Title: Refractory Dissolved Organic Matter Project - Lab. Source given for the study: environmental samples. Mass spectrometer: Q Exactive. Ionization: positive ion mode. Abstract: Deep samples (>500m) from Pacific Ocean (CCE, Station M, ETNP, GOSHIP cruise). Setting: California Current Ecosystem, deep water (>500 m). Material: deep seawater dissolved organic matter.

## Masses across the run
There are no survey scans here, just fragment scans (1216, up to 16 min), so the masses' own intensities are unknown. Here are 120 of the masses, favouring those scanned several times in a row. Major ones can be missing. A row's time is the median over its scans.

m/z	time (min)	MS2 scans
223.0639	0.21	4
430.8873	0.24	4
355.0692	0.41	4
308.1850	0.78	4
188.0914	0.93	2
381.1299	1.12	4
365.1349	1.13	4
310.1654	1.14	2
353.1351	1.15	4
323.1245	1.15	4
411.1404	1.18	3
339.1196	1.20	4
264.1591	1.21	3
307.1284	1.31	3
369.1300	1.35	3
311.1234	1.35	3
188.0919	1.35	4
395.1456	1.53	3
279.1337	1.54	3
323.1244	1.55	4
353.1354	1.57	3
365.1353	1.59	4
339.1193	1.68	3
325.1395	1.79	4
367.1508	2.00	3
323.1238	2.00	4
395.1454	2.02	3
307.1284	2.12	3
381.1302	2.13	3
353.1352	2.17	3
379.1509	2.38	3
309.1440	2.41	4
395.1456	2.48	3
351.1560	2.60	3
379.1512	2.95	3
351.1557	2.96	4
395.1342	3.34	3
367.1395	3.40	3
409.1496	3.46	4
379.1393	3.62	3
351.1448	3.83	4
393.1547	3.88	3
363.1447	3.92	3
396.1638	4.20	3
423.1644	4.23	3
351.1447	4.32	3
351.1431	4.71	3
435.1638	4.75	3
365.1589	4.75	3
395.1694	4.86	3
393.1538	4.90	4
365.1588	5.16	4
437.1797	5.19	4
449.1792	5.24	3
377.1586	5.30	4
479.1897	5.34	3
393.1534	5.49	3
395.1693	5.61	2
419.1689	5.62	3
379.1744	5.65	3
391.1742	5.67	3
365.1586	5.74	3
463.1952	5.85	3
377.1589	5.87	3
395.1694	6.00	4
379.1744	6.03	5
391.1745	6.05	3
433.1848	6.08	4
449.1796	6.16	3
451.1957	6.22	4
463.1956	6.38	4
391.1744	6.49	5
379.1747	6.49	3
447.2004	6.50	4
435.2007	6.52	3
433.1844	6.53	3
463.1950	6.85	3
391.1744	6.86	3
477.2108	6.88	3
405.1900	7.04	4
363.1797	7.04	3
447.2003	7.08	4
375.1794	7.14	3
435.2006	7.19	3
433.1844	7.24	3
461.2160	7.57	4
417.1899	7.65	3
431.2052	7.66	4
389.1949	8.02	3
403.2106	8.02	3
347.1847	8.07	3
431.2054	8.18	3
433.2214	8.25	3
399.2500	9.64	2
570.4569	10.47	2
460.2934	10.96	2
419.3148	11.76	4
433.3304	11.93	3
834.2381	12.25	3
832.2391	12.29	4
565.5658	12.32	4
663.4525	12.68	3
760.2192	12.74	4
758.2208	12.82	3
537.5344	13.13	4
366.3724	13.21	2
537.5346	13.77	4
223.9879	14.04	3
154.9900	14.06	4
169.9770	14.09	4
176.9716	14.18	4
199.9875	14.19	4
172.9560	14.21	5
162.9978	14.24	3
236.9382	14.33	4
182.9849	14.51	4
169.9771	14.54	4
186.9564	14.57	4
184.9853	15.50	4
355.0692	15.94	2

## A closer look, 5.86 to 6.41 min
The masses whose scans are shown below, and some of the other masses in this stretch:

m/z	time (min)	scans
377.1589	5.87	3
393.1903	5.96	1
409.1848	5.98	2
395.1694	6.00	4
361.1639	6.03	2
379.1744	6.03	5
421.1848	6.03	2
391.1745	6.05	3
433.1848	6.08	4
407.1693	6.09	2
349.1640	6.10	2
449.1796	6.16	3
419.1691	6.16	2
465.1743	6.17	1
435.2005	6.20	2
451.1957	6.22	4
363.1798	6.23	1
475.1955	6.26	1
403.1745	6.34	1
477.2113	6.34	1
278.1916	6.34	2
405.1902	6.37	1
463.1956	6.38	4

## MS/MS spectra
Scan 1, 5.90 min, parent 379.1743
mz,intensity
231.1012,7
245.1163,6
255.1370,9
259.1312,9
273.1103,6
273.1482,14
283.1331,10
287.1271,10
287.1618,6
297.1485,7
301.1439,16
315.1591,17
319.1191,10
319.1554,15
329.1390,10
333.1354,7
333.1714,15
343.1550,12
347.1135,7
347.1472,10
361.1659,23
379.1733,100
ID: Ion C20H27O7+, likely [M+H]+ of C20H26O7; structure open.

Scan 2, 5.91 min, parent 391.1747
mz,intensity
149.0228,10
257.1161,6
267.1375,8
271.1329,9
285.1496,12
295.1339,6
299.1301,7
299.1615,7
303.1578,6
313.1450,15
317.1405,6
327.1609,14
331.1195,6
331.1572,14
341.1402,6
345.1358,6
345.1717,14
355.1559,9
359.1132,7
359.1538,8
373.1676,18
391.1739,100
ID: The ion is C21H27O7+. This scan alone may not settle the call.

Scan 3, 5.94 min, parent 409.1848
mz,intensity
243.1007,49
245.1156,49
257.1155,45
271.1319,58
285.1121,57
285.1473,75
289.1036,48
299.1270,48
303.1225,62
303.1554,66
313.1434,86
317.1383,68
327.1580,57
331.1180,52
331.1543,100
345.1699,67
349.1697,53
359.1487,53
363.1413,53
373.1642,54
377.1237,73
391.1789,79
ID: Ion C21H29O8+, likely [M+H]+ of C21H28O8; structure open.

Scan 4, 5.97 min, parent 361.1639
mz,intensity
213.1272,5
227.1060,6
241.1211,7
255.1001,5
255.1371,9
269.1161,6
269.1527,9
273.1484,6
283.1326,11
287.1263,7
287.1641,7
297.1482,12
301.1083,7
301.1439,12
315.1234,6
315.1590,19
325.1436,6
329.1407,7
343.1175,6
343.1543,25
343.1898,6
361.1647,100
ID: Appears at about the same time as scan 1, and the two masses fit one molecule, C20H26O7, as [M+H]+ there and [M+H-H2O]+ here. That would make the ion C20H25O6+.

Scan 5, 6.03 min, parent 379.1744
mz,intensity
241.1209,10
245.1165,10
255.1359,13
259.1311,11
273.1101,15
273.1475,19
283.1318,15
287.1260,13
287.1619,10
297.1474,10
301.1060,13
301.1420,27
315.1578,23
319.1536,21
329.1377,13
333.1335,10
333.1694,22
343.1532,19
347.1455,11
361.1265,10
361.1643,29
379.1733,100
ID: Ion C20H27O7+, likely [M+H]+ of C20H26O7; structure open.
Peak assignments:
m/z 241.1209 C16H17O2+
m/z 245.1165 C15H17O3+
m/z 255.1359 C17H19O2+
m/z 259.1311 C16H19O3+
m/z 273.1101 C16H17O4+
m/z 273.1475 C17H21O3+
m/z 283.1318 C18H19O3+
m/z 287.1260 C17H19O4+ (loss of C3H8O3)
m/z 297.1474 C19H21O3+
m/z 301.1060 C17H17O5+
m/z 301.1420 C18H21O4+ (loss of C2H6O3)
m/z 315.1578 C19H23O4+ (loss of CH2O2 + H2O)
m/z 319.1536 C18H23O5+ (loss of C2H4O2)
m/z 329.1377 C19H21O5+
m/z 343.1532 C20H23O5+ (loss of 2 H2O)
m/z 379.1733 precursor

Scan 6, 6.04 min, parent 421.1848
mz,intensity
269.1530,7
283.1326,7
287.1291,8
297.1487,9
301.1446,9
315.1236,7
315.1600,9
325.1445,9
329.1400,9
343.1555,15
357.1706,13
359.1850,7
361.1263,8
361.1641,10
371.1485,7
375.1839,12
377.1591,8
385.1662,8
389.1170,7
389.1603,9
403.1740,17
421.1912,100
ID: Neutral losses: H2O to 403.1740, C2H4O2 to 361.1641.

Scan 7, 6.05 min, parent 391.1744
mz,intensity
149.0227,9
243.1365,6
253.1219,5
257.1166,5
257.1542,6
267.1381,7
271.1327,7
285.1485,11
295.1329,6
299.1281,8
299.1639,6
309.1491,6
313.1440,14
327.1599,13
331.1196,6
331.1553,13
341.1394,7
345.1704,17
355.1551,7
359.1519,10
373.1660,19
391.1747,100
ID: Elutes with scan 3, and the two masses fit one molecule, C21H28O8, as [M+H]+ there and [M+H-H2O]+ here. So this ion is probably C21H27O7+.

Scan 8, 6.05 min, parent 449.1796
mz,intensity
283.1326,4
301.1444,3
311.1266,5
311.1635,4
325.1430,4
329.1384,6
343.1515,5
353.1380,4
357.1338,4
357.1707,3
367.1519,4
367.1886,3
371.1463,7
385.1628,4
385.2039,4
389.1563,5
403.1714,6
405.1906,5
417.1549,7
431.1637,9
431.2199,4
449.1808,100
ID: Best ion formula, uncertain: C23H29O9+.

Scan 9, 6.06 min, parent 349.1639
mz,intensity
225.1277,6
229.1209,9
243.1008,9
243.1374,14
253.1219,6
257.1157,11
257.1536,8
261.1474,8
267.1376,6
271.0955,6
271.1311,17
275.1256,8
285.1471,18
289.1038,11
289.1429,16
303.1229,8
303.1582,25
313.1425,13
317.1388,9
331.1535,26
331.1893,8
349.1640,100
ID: The ion is C19H25O6+.
Peak assignments:
m/z 229.1209 C15H17O2+
m/z 243.1008 C15H15O3+
m/z 243.1374 C16H19O2+
m/z 253.1219 C17H17O2+
m/z 257.1157 C16H17O3+ (loss of C3H8O3)
m/z 261.1474 C16H21O3+ (loss of C3H4O3)
m/z 267.1376 C18H19O2+
m/z 271.0955 C16H15O4+
m/z 271.1311 C17H19O3+ (loss of C2H6O3)
m/z 275.1256 C16H19O4+ (loss of C3H6O2)
m/z 285.1471 C18H21O3+ (loss of CH2O2 + H2O)
m/z 289.1429 C17H21O4+ (loss of C2H4O2)
m/z 303.1582 C18H23O4+ (loss of CH2O2)
m/z 313.1425 C19H21O4+ (loss of 2 H2O)
m/z 331.1535 C19H23O5+ (loss of H2O)
m/z 349.1640 precursor

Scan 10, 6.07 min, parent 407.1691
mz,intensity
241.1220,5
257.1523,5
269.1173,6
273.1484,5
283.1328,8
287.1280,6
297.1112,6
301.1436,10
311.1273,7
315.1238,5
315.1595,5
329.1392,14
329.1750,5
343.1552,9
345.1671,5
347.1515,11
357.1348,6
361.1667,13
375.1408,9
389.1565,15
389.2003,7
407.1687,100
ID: Ion C21H27O8+, likely [M+H]+ of C21H26O8; structure open.

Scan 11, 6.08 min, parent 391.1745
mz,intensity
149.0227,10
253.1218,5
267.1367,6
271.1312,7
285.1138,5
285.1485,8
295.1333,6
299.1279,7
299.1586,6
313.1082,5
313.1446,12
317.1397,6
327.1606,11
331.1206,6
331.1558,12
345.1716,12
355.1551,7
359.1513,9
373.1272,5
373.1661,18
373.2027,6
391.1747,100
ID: Comes out with scan 3, and the two masses fit one molecule, C21H28O8, as [M+H]+ there and [M+H-H2O]+ here. That would make the ion C21H27O7+.

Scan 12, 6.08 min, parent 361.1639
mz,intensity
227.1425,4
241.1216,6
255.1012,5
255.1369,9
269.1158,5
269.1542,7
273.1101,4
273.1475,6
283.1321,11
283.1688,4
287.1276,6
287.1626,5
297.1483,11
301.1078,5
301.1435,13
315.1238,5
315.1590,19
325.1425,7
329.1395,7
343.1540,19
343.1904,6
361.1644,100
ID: Appears at about the same time as scan 1, and the two masses fit one molecule, C20H26O7, as [M+H]+ there and [M+H-H2O]+ here. That would make the ion C20H25O6+.

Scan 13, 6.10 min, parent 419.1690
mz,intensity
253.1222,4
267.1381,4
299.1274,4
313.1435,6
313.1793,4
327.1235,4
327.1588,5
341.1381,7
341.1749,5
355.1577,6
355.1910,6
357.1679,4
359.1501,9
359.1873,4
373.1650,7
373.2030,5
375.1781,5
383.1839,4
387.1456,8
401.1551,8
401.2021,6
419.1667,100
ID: Best ion formula, uncertain: C22H27O8+.

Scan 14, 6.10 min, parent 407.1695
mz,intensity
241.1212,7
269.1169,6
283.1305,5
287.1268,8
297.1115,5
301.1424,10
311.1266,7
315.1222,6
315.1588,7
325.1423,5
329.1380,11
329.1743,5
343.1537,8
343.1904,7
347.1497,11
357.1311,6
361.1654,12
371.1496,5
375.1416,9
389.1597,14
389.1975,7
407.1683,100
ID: Ion C21H27O8+, likely [M+H]+ of C21H26O8; structure open.
Peak assignments:
m/z 241.1212 C16H17O2+
m/z 269.1169 C17H17O3+
m/z 287.1268 C17H19O4+
m/z 297.1115 C18H17O4+
m/z 301.1424 C18H21O4+
m/z 311.1266 C19H19O4+
m/z 315.1222 C18H19O5+ (loss of C3H8O3)
m/z 325.1423 C20H21O4+
m/z 329.1380 C19H21O5+ (loss of C2H6O3)
m/z 329.1743 C20H25O4+ (loss of CH2O4)
m/z 357.1311 C20H21O6+
m/z 375.1416 C20H23O7+ (loss of CH4O)
m/z 407.1683 precursor

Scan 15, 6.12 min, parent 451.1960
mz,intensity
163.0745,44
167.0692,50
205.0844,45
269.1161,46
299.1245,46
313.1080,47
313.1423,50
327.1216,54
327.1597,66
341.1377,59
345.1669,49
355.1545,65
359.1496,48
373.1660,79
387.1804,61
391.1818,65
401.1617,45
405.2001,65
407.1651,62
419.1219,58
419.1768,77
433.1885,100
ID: Ion C23H31O9+, likely [M+H]+ of C23H30O9; structure open.

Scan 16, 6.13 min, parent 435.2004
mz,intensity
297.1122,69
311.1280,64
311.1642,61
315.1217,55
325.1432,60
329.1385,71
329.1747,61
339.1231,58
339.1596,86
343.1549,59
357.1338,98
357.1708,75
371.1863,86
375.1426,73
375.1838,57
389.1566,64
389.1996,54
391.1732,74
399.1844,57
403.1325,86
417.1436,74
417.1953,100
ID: Best ion formula, uncertain: C23H31O8+.

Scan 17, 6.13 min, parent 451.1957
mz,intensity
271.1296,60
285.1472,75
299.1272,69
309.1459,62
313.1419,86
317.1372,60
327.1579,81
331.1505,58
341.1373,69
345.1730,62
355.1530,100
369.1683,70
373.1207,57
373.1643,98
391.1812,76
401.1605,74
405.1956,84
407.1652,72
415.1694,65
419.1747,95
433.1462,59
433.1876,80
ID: Best ion formula, uncertain: C23H31O9+.

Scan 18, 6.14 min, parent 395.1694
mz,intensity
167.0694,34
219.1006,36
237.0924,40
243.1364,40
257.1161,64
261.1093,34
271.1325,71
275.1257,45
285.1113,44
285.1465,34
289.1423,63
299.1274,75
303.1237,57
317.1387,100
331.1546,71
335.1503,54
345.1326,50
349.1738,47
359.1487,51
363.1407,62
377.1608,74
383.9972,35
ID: Neutral losses: 2 H2O to 359.1487.

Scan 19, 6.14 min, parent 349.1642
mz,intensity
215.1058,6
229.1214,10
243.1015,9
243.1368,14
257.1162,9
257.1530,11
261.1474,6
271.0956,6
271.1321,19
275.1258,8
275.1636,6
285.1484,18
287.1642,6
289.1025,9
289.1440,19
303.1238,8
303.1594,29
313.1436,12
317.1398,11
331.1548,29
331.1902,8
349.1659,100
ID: Neutral losses: CH2O2 + H2O to 285.1484, C2H2O3 to 275.1636.

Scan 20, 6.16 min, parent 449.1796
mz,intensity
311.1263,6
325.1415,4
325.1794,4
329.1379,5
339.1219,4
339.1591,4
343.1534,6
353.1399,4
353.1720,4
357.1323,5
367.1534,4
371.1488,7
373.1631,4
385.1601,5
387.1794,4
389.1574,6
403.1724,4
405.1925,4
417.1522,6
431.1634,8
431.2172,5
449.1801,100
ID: The ion is C23H29O9+. This scan alone may not settle the call.
Peak assignments:
m/z 311.1263 C19H19O4+
m/z 325.1415 C20H21O4+
m/z 325.1794 C21H25O3+
m/z 329.1379 C19H21O5+
m/z 339.1219 C20H19O5+
m/z 343.1534 C20H23O5+
m/z 357.1323 C20H21O6+ (loss of C3H8O3)
m/z 367.1534 C22H23O5+
m/z 373.1631 C21H25O6+ (loss of C2H4O3)
m/z 387.1794 C22H27O6+ (loss of CH2O3)
m/z 389.1574 C21H25O7+ (loss of C2H4O2)
m/z 403.1724 C22H27O7+ (loss of CH2O2)
m/z 417.1522 C22H25O8+ (loss of CH4O)
m/z 449.1801 precursor

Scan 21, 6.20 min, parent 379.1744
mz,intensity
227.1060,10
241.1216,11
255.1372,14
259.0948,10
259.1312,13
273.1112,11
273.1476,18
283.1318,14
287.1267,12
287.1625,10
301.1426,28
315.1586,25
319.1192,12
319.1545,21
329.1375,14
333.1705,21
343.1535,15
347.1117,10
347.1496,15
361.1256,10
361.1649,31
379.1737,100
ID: Ion C20H27O7+, likely [M+H]+ of C20H26O7; structure open.
Peak assignments:
m/z 227.1060 C15H15O2+
m/z 241.1216 C16H17O2+
m/z 255.1372 C17H19O2+
m/z 259.0948 C15H15O4+
m/z 259.1312 C16H19O3+
m/z 273.1112 C16H17O4+
m/z 273.1476 C17H21O3+
m/z 283.1318 C18H19O3+
m/z 287.1267 C17H19O4+ (loss of C3H8O3)
m/z 287.1625 C18H23O3+ (loss of C2H4O4)
m/z 301.1426 C18H21O4+ (loss of C2H6O3)
m/z 315.1586 C19H23O4+ (loss of CH2O2 + H2O)
m/z 329.1375 C19H21O5+
m/z 343.1535 C20H23O5+ (loss of 2 H2O)
m/z 379.1737 precursor

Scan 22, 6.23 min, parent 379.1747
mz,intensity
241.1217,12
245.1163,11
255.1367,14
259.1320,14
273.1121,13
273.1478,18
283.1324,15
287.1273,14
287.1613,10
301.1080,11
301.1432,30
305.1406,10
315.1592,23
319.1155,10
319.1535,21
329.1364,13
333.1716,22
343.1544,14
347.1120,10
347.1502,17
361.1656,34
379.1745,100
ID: Ion C20H27O7+, likely [M+H]+ of C20H26O7; structure open.
Peak assignments:
m/z 241.1217 C16H17O2+
m/z 245.1163 C15H17O3+
m/z 255.1367 C17H19O2+
m/z 259.1320 C16H19O3+
m/z 273.1478 C17H21O3+
m/z 283.1324 C18H19O3+
m/z 287.1273 C17H19O4+ (loss of C3H8O3)
m/z 301.1432 C18H21O4+ (loss of C2H6O3)
m/z 319.1155 C17H19O6+ (loss of C3H8O)
m/z 319.1535 C18H23O5+ (loss of C2H4O2)
m/z 329.1364 C19H21O5+
m/z 379.1745 precursor

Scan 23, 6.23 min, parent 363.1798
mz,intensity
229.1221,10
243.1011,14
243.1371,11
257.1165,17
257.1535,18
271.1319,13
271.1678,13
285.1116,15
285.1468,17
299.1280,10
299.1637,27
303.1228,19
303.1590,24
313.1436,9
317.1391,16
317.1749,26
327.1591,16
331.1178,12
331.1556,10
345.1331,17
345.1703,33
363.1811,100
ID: Neutral losses: 2 H2O to 327.1591, C2H4O2 to 303.1590, CH2O2 + H2O to 299.1637.

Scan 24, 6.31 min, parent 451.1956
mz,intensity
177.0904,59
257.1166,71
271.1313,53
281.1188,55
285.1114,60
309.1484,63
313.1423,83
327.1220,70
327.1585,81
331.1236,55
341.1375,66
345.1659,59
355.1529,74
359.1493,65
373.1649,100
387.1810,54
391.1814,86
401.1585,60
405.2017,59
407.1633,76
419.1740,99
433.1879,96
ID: Best ion formula, uncertain: C23H31O9+.

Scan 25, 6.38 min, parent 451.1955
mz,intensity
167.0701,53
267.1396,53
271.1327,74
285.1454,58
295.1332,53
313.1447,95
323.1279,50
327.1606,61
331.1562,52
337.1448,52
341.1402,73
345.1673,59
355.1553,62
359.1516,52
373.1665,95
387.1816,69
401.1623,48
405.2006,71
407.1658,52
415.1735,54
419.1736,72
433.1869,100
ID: Best ion formula, uncertain: C23H31O9+. This scan alone may not settle the call.

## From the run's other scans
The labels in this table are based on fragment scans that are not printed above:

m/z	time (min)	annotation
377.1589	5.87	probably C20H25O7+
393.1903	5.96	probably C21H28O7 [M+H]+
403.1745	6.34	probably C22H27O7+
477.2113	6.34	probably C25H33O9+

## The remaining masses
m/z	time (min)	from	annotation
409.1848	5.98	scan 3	probably C21H28O8 [M+H]+
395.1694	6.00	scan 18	unknown
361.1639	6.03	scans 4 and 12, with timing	probably [M+H-H2O]+ of the molecule that gives 379.1744 (C20H26O7)
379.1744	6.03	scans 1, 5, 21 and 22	probably C20H26O7 [M+H]+
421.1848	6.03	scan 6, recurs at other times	unknown (perhaps background, or a peak's tail)
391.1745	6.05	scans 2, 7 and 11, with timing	probably [M+H-H2O]+ of the molecule that gives 409.1848 (C21H28O8)
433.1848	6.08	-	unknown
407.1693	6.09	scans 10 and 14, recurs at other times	probably C21H26O8 [M+H]+ (perhaps background, or a peak's tail)
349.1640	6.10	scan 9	C19H25O6+
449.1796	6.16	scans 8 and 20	tentatively C23H29O9+
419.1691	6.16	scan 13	tentatively C22H27O8+
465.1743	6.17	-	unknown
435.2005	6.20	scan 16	tentatively C23H31O8+
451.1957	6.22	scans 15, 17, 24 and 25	probably C23H30O9 [M+H]+
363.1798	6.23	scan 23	unknown
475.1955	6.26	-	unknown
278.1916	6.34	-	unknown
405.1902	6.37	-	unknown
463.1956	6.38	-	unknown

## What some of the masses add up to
- At 5.98 min, 2 masses probably come from one molecule, C21H28O8: 409.1848 [M+H]+ and 391.1745 [M+H-H2O]+.
- At 6.03 min, 2 masses probably come from one molecule, C20H26O7: 379.1744 [M+H]+ and 361.1639 [M+H-H2O]+.